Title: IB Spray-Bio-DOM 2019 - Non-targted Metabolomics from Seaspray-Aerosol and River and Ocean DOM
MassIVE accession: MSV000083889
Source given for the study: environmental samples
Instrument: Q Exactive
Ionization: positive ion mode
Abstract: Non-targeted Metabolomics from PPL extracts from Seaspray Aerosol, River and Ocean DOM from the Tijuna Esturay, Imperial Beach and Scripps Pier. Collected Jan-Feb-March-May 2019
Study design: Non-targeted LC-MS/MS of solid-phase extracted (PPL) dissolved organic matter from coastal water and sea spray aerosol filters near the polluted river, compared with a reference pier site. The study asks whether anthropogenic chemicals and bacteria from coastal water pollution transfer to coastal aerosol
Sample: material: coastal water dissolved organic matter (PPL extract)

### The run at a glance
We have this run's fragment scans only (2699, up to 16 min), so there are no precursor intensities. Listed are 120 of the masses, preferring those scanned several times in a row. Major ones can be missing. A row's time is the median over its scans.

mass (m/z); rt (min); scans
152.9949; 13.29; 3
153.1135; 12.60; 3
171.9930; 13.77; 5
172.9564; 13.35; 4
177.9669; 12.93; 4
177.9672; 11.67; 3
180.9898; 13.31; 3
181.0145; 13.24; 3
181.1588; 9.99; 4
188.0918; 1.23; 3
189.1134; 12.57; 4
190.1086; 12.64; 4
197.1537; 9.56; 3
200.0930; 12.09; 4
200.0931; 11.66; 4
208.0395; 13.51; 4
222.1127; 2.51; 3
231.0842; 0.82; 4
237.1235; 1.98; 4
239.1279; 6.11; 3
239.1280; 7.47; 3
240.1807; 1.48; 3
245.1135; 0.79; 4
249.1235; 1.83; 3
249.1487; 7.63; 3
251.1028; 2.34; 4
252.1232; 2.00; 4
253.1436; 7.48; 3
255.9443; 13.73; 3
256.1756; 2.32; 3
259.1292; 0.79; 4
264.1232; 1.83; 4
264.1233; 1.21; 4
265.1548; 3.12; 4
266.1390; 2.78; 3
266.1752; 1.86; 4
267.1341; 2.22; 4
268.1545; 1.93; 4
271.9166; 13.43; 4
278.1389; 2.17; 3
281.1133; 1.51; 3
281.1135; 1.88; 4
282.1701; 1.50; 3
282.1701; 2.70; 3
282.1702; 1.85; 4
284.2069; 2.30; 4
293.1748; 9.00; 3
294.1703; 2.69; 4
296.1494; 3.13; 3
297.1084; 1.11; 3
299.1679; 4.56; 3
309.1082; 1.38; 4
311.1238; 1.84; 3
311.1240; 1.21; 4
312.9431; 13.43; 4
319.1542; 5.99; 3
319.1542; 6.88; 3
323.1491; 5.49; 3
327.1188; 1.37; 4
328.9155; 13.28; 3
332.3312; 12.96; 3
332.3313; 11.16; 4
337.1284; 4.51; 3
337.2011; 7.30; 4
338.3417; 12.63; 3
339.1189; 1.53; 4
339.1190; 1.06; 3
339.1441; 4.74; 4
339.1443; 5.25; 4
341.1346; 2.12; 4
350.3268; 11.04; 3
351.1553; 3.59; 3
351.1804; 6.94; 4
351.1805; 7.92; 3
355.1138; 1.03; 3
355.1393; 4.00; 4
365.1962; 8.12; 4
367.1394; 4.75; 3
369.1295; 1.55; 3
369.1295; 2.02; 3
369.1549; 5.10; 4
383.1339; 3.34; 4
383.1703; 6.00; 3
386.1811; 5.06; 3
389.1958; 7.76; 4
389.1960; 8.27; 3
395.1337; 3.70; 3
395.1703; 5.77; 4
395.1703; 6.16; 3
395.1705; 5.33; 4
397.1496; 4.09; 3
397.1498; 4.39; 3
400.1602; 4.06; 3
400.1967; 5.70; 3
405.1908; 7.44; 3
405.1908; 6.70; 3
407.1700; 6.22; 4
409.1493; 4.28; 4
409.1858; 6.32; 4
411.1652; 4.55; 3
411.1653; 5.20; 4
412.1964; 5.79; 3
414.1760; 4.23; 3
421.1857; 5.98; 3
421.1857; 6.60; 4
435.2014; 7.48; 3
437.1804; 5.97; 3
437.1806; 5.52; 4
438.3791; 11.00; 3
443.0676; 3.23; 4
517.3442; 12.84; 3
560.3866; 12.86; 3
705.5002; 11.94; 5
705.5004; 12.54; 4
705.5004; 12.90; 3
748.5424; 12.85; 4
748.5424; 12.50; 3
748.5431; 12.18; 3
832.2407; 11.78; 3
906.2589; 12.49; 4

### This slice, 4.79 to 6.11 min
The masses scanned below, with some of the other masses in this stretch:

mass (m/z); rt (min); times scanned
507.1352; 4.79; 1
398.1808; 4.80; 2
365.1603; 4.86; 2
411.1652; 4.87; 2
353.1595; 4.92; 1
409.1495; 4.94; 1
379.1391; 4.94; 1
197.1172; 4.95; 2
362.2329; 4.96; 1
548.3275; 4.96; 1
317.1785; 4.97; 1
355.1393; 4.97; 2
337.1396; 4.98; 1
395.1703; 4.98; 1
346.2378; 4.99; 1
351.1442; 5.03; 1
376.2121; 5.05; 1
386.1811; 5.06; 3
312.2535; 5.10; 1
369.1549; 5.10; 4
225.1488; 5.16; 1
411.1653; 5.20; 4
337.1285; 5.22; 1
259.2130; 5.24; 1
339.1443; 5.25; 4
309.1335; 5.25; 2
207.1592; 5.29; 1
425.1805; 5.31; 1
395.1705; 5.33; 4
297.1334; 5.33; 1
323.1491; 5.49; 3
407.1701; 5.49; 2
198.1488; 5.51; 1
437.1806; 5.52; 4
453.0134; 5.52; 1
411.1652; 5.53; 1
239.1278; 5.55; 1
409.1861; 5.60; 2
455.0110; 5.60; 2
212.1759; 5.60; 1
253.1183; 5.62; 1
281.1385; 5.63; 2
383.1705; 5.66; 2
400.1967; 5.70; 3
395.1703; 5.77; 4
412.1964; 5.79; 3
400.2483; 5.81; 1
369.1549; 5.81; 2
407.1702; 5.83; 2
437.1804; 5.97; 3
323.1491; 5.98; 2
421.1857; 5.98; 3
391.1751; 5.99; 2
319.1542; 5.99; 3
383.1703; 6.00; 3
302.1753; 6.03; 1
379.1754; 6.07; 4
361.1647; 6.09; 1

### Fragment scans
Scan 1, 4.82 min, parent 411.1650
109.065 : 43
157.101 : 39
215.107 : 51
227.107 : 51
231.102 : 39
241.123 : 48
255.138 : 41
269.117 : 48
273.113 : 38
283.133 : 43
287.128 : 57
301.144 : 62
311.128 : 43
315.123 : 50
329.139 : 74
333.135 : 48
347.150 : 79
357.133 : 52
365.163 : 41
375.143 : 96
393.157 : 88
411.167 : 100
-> [M+H]+ of C20H26O9; probably Bruceine D, CC1=CC(=O)C(O)C2(C)C1CC1OC(=O)C(O)C3(O)C4(C)OCC13C2C(O)C4O or a near isomer.
Fragment ions: m/z 411.167 precursor; m/z 375.143 C20H23O7+; m/z 357.133 C20H21O6+; m/z 347.150 C19H23O6+; m/z 329.139 C19H21O5+; m/z 315.123 C18H19O5+; m/z 311.128 C19H19O4+; m/z 301.144 C18H21O4+; m/z 287.128 C17H19O4+; m/z 283.133 C18H19O3+; m/z 273.113 C16H17O4+; m/z 269.117 C17H17O3+; m/z 255.138 C17H19O2+; m/z 241.123 C16H17O2+; m/z 231.102 C14H15O3+; m/z 227.107 C15H15O2+; m/z 215.107 C14H15O2+; m/z 157.101 C12H13+; m/z 109.065 C7H9O+

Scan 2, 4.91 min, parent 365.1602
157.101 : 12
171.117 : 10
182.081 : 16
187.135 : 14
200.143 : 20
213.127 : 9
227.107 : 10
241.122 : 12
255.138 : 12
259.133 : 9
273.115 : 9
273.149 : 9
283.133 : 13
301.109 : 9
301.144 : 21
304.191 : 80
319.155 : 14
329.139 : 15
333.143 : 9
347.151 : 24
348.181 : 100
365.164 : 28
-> Likely formula C19H24O7 ([M+H]+, ion C19H25O7+). Some main peaks are unassigned, so the spectrum may be mixed.

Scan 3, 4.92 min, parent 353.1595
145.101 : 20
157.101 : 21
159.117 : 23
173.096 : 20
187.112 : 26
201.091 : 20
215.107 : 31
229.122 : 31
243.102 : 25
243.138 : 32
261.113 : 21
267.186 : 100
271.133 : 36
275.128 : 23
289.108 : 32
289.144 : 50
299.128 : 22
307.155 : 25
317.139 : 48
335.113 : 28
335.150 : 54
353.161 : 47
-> Likely formula C18H24O7 ([M+H]+, ion C18H25O7+).
Fragment ions: m/z 353.161 precursor; m/z 317.139 C18H21O5+; m/z 307.155 C17H23O5+; m/z 299.128 C18H19O4+; m/z 289.144 C17H21O4+; m/z 289.108 C16H17O5+; m/z 275.128 C16H19O4+; m/z 271.133 C17H19O3+; m/z 261.113 C15H17O4+; m/z 243.138 C16H19O2+; m/z 243.102 C15H15O3+; m/z 229.122 C15H17O2+; m/z 215.107 C14H15O2+; m/z 201.091 C13H13O2+; m/z 187.112 C13H15O+; m/z 173.096 C12H13O+; m/z 159.117 C12H15+; m/z 157.101 C12H13+

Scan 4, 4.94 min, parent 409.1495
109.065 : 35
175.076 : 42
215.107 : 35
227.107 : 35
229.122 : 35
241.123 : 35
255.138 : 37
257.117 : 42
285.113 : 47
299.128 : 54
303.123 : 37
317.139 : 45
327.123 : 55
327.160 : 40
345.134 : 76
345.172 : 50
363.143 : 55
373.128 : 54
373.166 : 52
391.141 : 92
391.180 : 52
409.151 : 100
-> The ion is C20H25O9+.
Fragment ions: m/z 409.151 precursor; m/z 373.128 C20H21O7+; m/z 345.134 C19H21O6+; m/z 327.123 C19H19O5+; m/z 317.139 C18H21O5+; m/z 303.123 C17H19O5+; m/z 299.128 C18H19O4+; m/z 285.113 C17H17O4+; m/z 257.117 C16H17O3+; m/z 255.138 C17H19O2+; m/z 241.123 C16H17O2+; m/z 229.122 C15H17O2+; m/z 227.107 C15H15O2+; m/z 215.107 C14H15O2+; m/z 175.076 C11H11O2+; m/z 109.065 C7H9O+

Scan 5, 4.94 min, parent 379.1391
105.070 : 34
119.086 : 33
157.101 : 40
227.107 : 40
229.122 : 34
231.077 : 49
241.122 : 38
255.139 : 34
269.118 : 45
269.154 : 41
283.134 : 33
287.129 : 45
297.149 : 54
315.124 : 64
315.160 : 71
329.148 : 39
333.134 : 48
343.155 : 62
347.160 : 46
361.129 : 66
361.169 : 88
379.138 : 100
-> The ion is C19H23O8+.
Fragment ions: m/z 379.138 precursor; m/z 361.129 C19H21O7+; m/z 333.134 C18H21O6+; m/z 287.129 C17H19O4+; m/z 283.134 C18H19O3+; m/z 269.118 C17H17O3+; m/z 255.139 C17H19O2+; m/z 241.122 C16H17O2+; m/z 229.122 C15H17O2+; m/z 227.107 C15H15O2+; m/z 157.101 C12H13+; m/z 119.086 C9H11+; m/z 105.070 C8H9+

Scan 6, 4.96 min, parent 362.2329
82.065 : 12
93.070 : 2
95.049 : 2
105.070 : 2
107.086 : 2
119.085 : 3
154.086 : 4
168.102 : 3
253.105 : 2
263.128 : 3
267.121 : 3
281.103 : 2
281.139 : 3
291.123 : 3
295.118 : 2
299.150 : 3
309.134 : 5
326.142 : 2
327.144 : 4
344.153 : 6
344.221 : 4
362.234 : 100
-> Ion formula probably C21H32NO4+.
Fragment ions: m/z 362.234 precursor; m/z 263.128 C15H19O4+; m/z 168.102 C9H14NO2+; m/z 154.086 C8H12NO2+; m/z 119.085 C9H11+; m/z 107.086 C8H11+; m/z 105.070 C8H9+; m/z 95.049 C6H7O+; m/z 93.070 C7H9+; m/z 82.065 C5H8N+

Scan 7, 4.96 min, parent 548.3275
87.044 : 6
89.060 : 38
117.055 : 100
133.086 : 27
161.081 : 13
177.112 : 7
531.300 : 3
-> [M+NH4]+ of C23H46O13, probably COC(=O)COCCOCCOCCOCCOCCOCCOCCOCCOCCOCCO.
Fragment ions: m/z 177.112 C8H17O4+; m/z 161.081 C7H13O4+; m/z 133.086 C6H13O3+; m/z 117.055 C5H9O3+; m/z 89.060 C4H9O2+; m/z 87.044 C4H7O2+
Candidates for C23H46O13 [M+NH4]+, with the chance of each: COC(=O)COCCOCCOCCOCCOCCOCCOCCOCCOCCOCCO, p=73%; O=C(O)CCOCCOCCOCCOCCOCCOCCOCCOCCOCCOCCO, p=4%; none of these, p=23%

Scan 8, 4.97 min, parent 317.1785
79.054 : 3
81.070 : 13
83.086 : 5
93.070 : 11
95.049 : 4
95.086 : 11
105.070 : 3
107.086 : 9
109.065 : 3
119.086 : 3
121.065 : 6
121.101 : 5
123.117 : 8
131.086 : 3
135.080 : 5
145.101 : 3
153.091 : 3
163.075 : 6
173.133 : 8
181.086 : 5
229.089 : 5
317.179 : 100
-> Formula candidates: C16H29O4S+, score 0.69. The first would be C16H28O4S as [M+H]+. Assuming C16H29O4S+: peaks explained: 229.089 C11H17O3S+, 181.086 C10H13O3+, 173.133 C13H17+, 163.075 C10H11O2+, 153.091 C9H13O2+, 135.080 C9H11O+, 131.086 C10H11+, 123.117 C9H15+, 121.101 C9H13+, 121.065 C8H9O+, 119.086 C9H11+, 109.065 C7H9O+, 107.086 C8H11+, 105.070 C8H9+, 95.086 C7H11+, 95.049 C6H7O+, 93.070 C7H9+, 83.086 C6H11+, 81.070 C6H9+, 79.054 C6H7+.

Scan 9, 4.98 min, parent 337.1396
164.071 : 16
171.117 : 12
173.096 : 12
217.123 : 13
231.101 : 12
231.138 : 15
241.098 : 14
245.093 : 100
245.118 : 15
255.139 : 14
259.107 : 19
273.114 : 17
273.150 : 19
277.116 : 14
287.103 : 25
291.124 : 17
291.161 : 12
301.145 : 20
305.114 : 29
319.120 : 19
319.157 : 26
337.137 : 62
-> Reads as calcium adduct ion (CaC10H25N4O6+).

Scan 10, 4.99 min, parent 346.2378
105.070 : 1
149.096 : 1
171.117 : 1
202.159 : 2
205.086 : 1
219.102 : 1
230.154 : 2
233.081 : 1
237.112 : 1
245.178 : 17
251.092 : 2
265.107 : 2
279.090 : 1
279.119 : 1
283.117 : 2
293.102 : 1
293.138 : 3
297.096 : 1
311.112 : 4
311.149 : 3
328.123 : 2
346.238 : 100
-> Ion formula probably C21H32NO3+.
Fragment ions: m/z 346.238 precursor; m/z 245.178 C16H23NO+•; m/z 230.154 C15H20NO+; m/z 219.102 C13H15O3+; m/z 205.086 C12H13O3+; m/z 202.159 C14H20N+; m/z 171.117 C13H15+; m/z 149.096 C10H13O+; m/z 105.070 C8H9+

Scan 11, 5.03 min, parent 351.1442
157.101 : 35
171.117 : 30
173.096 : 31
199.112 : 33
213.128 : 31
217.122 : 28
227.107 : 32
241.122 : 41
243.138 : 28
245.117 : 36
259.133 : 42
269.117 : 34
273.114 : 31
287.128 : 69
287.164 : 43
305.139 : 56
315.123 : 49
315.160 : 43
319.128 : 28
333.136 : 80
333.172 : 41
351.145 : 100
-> Likely formula C18H22O7 ([M+H]+, ion C18H23O7+).
Fragment ions: m/z 351.145 precursor; m/z 315.123 C18H19O5+; m/z 305.139 C17H21O5+; m/z 287.128 C17H19O4+; m/z 269.117 C17H17O3+; m/z 259.133 C16H19O3+; m/z 245.117 C15H17O3+; m/z 243.138 C16H19O2+; m/z 241.122 C16H17O2+; m/z 227.107 C15H15O2+; m/z 217.122 C14H17O2+; m/z 213.128 C15H17O+; m/z 199.112 C14H15O+; m/z 173.096 C12H13O+; m/z 171.117 C13H15+; m/z 157.101 C12H13+

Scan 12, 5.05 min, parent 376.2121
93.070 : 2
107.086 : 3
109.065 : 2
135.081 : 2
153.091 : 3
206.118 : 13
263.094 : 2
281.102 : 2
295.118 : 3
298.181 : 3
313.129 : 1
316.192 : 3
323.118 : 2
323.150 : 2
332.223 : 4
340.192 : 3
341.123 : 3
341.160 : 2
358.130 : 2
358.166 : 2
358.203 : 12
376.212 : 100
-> Likely formula C21H29NO5 ([M+H]+, ion C21H30NO5+).
Fragment ions: m/z 376.212 precursor; m/z 340.192 C21H26NO3+; m/z 332.223 C20H30NO3+; m/z 316.192 C19H26NO3+; m/z 298.181 C19H24NO2+; m/z 206.118 C12H16NO2+; m/z 153.091 C9H13O2+; m/z 135.081 C9H11O+; m/z 109.065 C7H9O+; m/z 107.086 C8H11+; m/z 93.070 C7H9+

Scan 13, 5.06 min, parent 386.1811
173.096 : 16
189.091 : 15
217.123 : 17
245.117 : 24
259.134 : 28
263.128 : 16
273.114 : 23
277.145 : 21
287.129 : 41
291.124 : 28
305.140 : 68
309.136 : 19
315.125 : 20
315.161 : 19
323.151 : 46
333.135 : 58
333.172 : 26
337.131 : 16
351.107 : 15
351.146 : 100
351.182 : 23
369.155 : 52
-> The ion is C18H28NO8+. Another ion of the same compound would help confirm this.

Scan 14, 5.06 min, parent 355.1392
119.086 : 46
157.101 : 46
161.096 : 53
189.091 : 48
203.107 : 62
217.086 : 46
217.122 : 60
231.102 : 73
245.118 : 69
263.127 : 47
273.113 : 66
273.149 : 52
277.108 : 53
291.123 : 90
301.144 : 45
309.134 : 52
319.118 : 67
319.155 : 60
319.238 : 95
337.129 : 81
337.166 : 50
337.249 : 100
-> Likely formula C17H22O8 ([M+H]+, ion C17H23O8+).
Fragment ions: m/z 337.129 C17H21O7+; m/z 319.118 C17H19O6+; m/z 309.134 C16H21O6+; m/z 291.123 C16H19O5+; m/z 277.108 C15H17O5+; m/z 273.113 C16H17O4+; m/z 263.127 C15H19O4+; m/z 245.118 C15H17O3+; m/z 231.102 C14H15O3+; m/z 217.122 C14H17O2+; m/z 217.086 C13H13O3+; m/z 203.107 C13H15O2+; m/z 189.091 C12H13O2+; m/z 161.096 C11H13O+; m/z 157.101 C12H13+; m/z 119.086 C9H11+

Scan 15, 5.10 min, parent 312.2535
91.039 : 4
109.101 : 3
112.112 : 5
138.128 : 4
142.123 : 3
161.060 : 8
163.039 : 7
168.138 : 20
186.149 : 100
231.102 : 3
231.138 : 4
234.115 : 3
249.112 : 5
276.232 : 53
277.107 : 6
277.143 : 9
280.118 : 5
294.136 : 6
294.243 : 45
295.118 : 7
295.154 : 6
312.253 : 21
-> Likely formula C18H33NO3 ([M+H]+, ion C18H34NO3+).
Fragment ions: m/z 312.253 precursor; m/z 294.243 C18H32NO2+; m/z 276.232 C18H30NO+; m/z 186.149 C10H20NO2+; m/z 168.138 C10H18NO+; m/z 138.128 C9H16N+; m/z 112.112 C7H14N+

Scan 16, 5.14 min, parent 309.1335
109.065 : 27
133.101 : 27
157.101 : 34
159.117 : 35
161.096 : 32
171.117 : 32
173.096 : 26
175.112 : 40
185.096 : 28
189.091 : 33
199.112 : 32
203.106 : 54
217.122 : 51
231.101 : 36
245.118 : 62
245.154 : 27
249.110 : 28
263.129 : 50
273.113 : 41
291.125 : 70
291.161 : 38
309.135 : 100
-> Likely formula C16H20O6 ([M+H]+, ion C16H21O6+).
Fragment ions: m/z 309.135 precursor; m/z 273.113 C16H17O4+; m/z 263.129 C15H19O4+; m/z 245.118 C15H17O3+; m/z 217.122 C14H17O2+; m/z 203.106 C13H15O2+; m/z 199.112 C14H15O+; m/z 189.091 C12H13O2+; m/z 185.096 C13H13O+; m/z 175.112 C12H15O+; m/z 173.096 C12H13O+; m/z 171.117 C13H15+; m/z 161.096 C11H13O+; m/z 159.117 C12H15+; m/z 157.101 C12H13+; m/z 133.101 C10H13+; m/z 109.065 C7H9O+

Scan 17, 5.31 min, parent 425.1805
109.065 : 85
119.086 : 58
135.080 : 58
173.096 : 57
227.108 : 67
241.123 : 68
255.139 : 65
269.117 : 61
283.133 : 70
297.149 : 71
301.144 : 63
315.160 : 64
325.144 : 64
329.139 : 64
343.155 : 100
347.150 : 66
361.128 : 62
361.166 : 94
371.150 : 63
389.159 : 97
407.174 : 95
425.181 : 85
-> Likely formula C21H28O9 ([M+H]+, ion C21H29O9+).
Fragment ions: m/z 425.181 precursor; m/z 389.159 C21H25O7+; m/z 371.150 C21H23O6+; m/z 361.166 C20H25O6+; m/z 361.128 C19H21O7+; m/z 347.150 C19H23O6+; m/z 343.155 C20H23O5+; m/z 329.139 C19H21O5+; m/z 325.144 C20H21O4+; m/z 315.160 C19H23O4+; m/z 301.144 C18H21O4+; m/z 297.149 C19H21O3+; m/z 283.133 C18H19O3+; m/z 255.139 C17H19O2+; m/z 241.123 C16H17O2+; m/z 227.108 C15H15O2+; m/z 173.096 C12H13O+; m/z 135.080 C9H11O+; m/z 119.086 C9H11+; m/z 109.065 C7H9O+

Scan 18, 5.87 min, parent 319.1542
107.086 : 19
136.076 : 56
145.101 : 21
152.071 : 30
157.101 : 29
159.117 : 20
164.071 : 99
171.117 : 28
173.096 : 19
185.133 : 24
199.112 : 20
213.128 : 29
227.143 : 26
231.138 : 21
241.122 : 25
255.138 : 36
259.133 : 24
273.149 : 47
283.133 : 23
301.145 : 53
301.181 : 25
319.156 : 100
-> Likely formula C18H22O5 ([M+H]+, ion C18H23O5+).
Fragment ions: m/z 319.156 precursor; m/z 283.133 C18H19O3+; m/z 273.149 C17H21O3+; m/z 259.133 C16H19O3+; m/z 255.138 C17H19O2+; m/z 241.122 C16H17O2+; m/z 231.138 C15H19O2+; m/z 227.143 C16H19O+; m/z 213.128 C15H17O+; m/z 199.112 C14H15O+; m/z 185.133 C14H17+; m/z 173.096 C12H13O+; m/z 171.117 C13H15+; m/z 159.117 C12H15+; m/z 157.101 C12H13+; m/z 107.086 C8H11+

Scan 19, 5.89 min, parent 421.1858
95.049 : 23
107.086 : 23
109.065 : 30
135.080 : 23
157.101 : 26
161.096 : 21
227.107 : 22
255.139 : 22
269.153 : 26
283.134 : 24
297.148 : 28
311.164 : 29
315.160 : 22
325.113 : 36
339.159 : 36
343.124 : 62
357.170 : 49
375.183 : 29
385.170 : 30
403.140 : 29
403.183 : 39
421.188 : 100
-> Likely formula C22H28O8 ([M+H]+, ion C22H29O8+).
Fragment ions: m/z 421.188 precursor; m/z 357.170 C21H25O5+; m/z 339.159 C21H23O4+; m/z 315.160 C19H23O4+; m/z 311.164 C20H23O3+; m/z 297.148 C19H21O3+; m/z 283.134 C18H19O3+; m/z 269.153 C18H21O2+; m/z 255.139 C17H19O2+; m/z 227.107 C15H15O2+; m/z 161.096 C11H13O+; m/z 157.101 C12H13+; m/z 135.080 C9H11O+; m/z 109.065 C7H9O+; m/z 107.086 C8H11+; m/z 95.049 C6H7O+

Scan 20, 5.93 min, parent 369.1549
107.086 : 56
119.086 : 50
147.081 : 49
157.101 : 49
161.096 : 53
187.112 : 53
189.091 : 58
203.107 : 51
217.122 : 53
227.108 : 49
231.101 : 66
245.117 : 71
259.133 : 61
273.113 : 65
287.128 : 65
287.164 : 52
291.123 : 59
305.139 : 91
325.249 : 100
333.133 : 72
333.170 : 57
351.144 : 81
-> Likely formula C18H24O8 ([M+H]+, ion C18H25O8+).
Fragment ions: m/z 351.144 C18H23O7+; m/z 333.133 C18H21O6+; m/z 305.139 C17H21O5+; m/z 291.123 C16H19O5+; m/z 287.128 C17H19O4+; m/z 273.113 C16H17O4+; m/z 259.133 C16H19O3+; m/z 245.117 C15H17O3+; m/z 231.101 C14H15O3+; m/z 227.108 C15H15O2+; m/z 217.122 C14H17O2+; m/z 203.107 C13H15O2+; m/z 189.091 C12H13O2+; m/z 187.112 C13H15O+; m/z 161.096 C11H13O+; m/z 157.101 C12H13+; m/z 147.081 C10H11O+; m/z 119.086 C9H11+; m/z 107.086 C8H11+

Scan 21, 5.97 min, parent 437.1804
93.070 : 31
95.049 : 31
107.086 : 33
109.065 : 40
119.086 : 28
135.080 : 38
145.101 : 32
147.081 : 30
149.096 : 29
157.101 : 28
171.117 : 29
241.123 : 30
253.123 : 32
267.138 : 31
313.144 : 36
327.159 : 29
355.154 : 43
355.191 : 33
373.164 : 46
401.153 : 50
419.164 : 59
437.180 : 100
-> Likely formula C22H28O9 ([M+H]+, ion C22H29O9+). Class: Prenol lipids.
Fragment ions: m/z 437.180 precursor; m/z 373.164 C21H25O6+; m/z 355.154 C21H23O5+; m/z 327.159 C20H23O4+; m/z 313.144 C19H21O4+; m/z 267.138 C18H19O2+; m/z 253.123 C17H17O2+; m/z 241.123 C16H17O2+; m/z 171.117 C13H15+; m/z 157.101 C12H13+; m/z 149.096 C10H13O+; m/z 147.081 C10H11O+; m/z 135.080 C9H11O+; m/z 119.086 C9H11+; m/z 109.065 C7H9O+; m/z 107.086 C8H11+; m/z 95.049 C6H7O+; m/z 93.070 C7H9+

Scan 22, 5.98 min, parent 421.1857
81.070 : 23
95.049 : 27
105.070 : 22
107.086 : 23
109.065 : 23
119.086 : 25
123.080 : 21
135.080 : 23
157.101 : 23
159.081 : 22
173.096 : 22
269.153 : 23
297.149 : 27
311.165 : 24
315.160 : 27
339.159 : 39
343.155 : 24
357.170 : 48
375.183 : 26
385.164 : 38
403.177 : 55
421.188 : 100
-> Likely formula C22H28O8 ([M+H]+, ion C22H29O8+).
Fragment ions: m/z 421.188 precursor; m/z 385.164 C22H25O6+; m/z 357.170 C21H25O5+; m/z 339.159 C21H23O4+; m/z 315.160 C19H23O4+; m/z 311.165 C20H23O3+; m/z 297.149 C19H21O3+; m/z 269.153 C18H21O2+; m/z 173.096 C12H13O+; m/z 159.081 C11H11O+; m/z 157.101 C12H13+; m/z 135.080 C9H11O+; m/z 123.080 C8H11O+; m/z 119.086 C9H11+; m/z 109.065 C7H9O+; m/z 107.086 C8H11+; m/z 105.070 C8H9+; m/z 95.049 C6H7O+; m/z 81.070 C6H9+

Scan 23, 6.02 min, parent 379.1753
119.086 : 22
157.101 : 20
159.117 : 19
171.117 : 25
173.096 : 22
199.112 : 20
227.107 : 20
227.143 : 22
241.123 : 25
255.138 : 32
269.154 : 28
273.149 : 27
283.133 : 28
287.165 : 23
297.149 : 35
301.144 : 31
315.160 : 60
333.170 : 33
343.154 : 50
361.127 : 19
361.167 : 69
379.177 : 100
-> Likely formula C20H26O7 ([M+H]+, ion C20H27O7+).
Fragment ions: m/z 379.177 precursor; m/z 343.154 C20H23O5+; m/z 333.170 C19H25O5+; m/z 315.160 C19H23O4+; m/z 301.144 C18H21O4+; m/z 297.149 C19H21O3+; m/z 287.165 C18H23O3+; m/z 283.133 C18H19O3+; m/z 273.149 C17H21O3+; m/z 269.154 C18H21O2+; m/z 255.138 C17H19O2+; m/z 241.123 C16H17O2+; m/z 227.143 C16H19O+; m/z 227.107 C15H15O2+; m/z 199.112 C14H15O+; m/z 173.096 C12H13O+; m/z 171.117 C13H15+; m/z 159.117 C12H15+; m/z 157.101 C12H13+; m/z 119.086 C9H11+

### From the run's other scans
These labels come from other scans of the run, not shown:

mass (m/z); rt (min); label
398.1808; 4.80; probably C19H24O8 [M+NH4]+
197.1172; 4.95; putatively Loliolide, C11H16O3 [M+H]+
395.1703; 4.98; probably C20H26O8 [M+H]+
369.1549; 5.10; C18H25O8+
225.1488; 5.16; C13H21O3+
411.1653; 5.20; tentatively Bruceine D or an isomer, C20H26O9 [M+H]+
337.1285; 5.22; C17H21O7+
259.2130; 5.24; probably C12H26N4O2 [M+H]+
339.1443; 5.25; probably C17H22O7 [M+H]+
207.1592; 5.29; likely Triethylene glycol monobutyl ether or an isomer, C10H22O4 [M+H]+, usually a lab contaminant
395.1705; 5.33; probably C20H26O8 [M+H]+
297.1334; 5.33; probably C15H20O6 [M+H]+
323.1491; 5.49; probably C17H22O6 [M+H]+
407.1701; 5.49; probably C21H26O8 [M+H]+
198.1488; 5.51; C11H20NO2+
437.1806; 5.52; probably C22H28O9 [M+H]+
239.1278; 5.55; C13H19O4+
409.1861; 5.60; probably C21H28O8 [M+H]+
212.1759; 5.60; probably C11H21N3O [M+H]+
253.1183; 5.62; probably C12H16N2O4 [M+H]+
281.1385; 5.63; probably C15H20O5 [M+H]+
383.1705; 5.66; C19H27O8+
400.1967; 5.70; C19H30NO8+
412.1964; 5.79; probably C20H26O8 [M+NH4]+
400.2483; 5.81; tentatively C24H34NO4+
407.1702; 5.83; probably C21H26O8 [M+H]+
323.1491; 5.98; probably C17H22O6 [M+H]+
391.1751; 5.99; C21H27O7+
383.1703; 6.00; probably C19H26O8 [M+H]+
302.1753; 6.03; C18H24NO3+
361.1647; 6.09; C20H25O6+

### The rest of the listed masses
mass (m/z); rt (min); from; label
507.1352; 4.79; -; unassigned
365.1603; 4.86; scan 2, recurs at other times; probably C19H24O7 [M+H]+ (the spectrum may be mixed) (perhaps background, or a peak's tail)
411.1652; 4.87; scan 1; likely Bruceine D or an isomer, C20H26O9 [M+H]+
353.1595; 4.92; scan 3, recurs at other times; probably C18H24O7 [M+H]+ (perhaps background, or a peak's tail)
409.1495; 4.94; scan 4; C20H25O9+
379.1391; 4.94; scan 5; C19H23O8+
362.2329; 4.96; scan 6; tentatively C21H32NO4+
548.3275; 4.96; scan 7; likely COC(=O)COCCOCCOCCOCCOCCOCCOCCOCCOCCOCCO, C23H46O13 [M+NH4]+, usually a lab contaminant
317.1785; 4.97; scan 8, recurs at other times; unassigned (perhaps background, or a peak's tail)
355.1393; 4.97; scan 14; probably C17H22O8 [M+H]+
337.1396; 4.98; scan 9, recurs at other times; probably a calcium adduct ion (perhaps background, or a peak's tail)
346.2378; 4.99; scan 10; tentatively C21H32NO3+
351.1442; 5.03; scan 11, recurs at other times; probably C18H22O7 [M+H]+ (perhaps background, or a peak's tail)
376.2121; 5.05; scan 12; probably C21H29NO5 [M+H]+
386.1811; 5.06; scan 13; probably C18H28NO8+
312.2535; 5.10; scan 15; probably C18H33NO3 [M+H]+
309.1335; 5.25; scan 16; probably C16H20O6 [M+H]+
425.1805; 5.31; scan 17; probably C21H28O9 [M+H]+
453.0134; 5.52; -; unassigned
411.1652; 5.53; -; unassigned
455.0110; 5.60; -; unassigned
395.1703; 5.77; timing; probably [M+H]+ of the molecule that gives 412.1964 (C20H26O8)
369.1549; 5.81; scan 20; probably C18H24O8 [M+H]+
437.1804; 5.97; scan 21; probably C22H28O9 [M+H]+
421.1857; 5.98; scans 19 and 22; probably C22H28O8 [M+H]+
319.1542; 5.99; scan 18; probably C18H22O5 [M+H]+
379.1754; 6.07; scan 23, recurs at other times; probably C20H26O7 [M+H]+ (perhaps background, or a peak's tail)

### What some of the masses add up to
- At 5.79 min, 2 masses probably come from one molecule, C20H26O8: 412.1964 [M+NH4]+ and 395.1703 [M+H]+.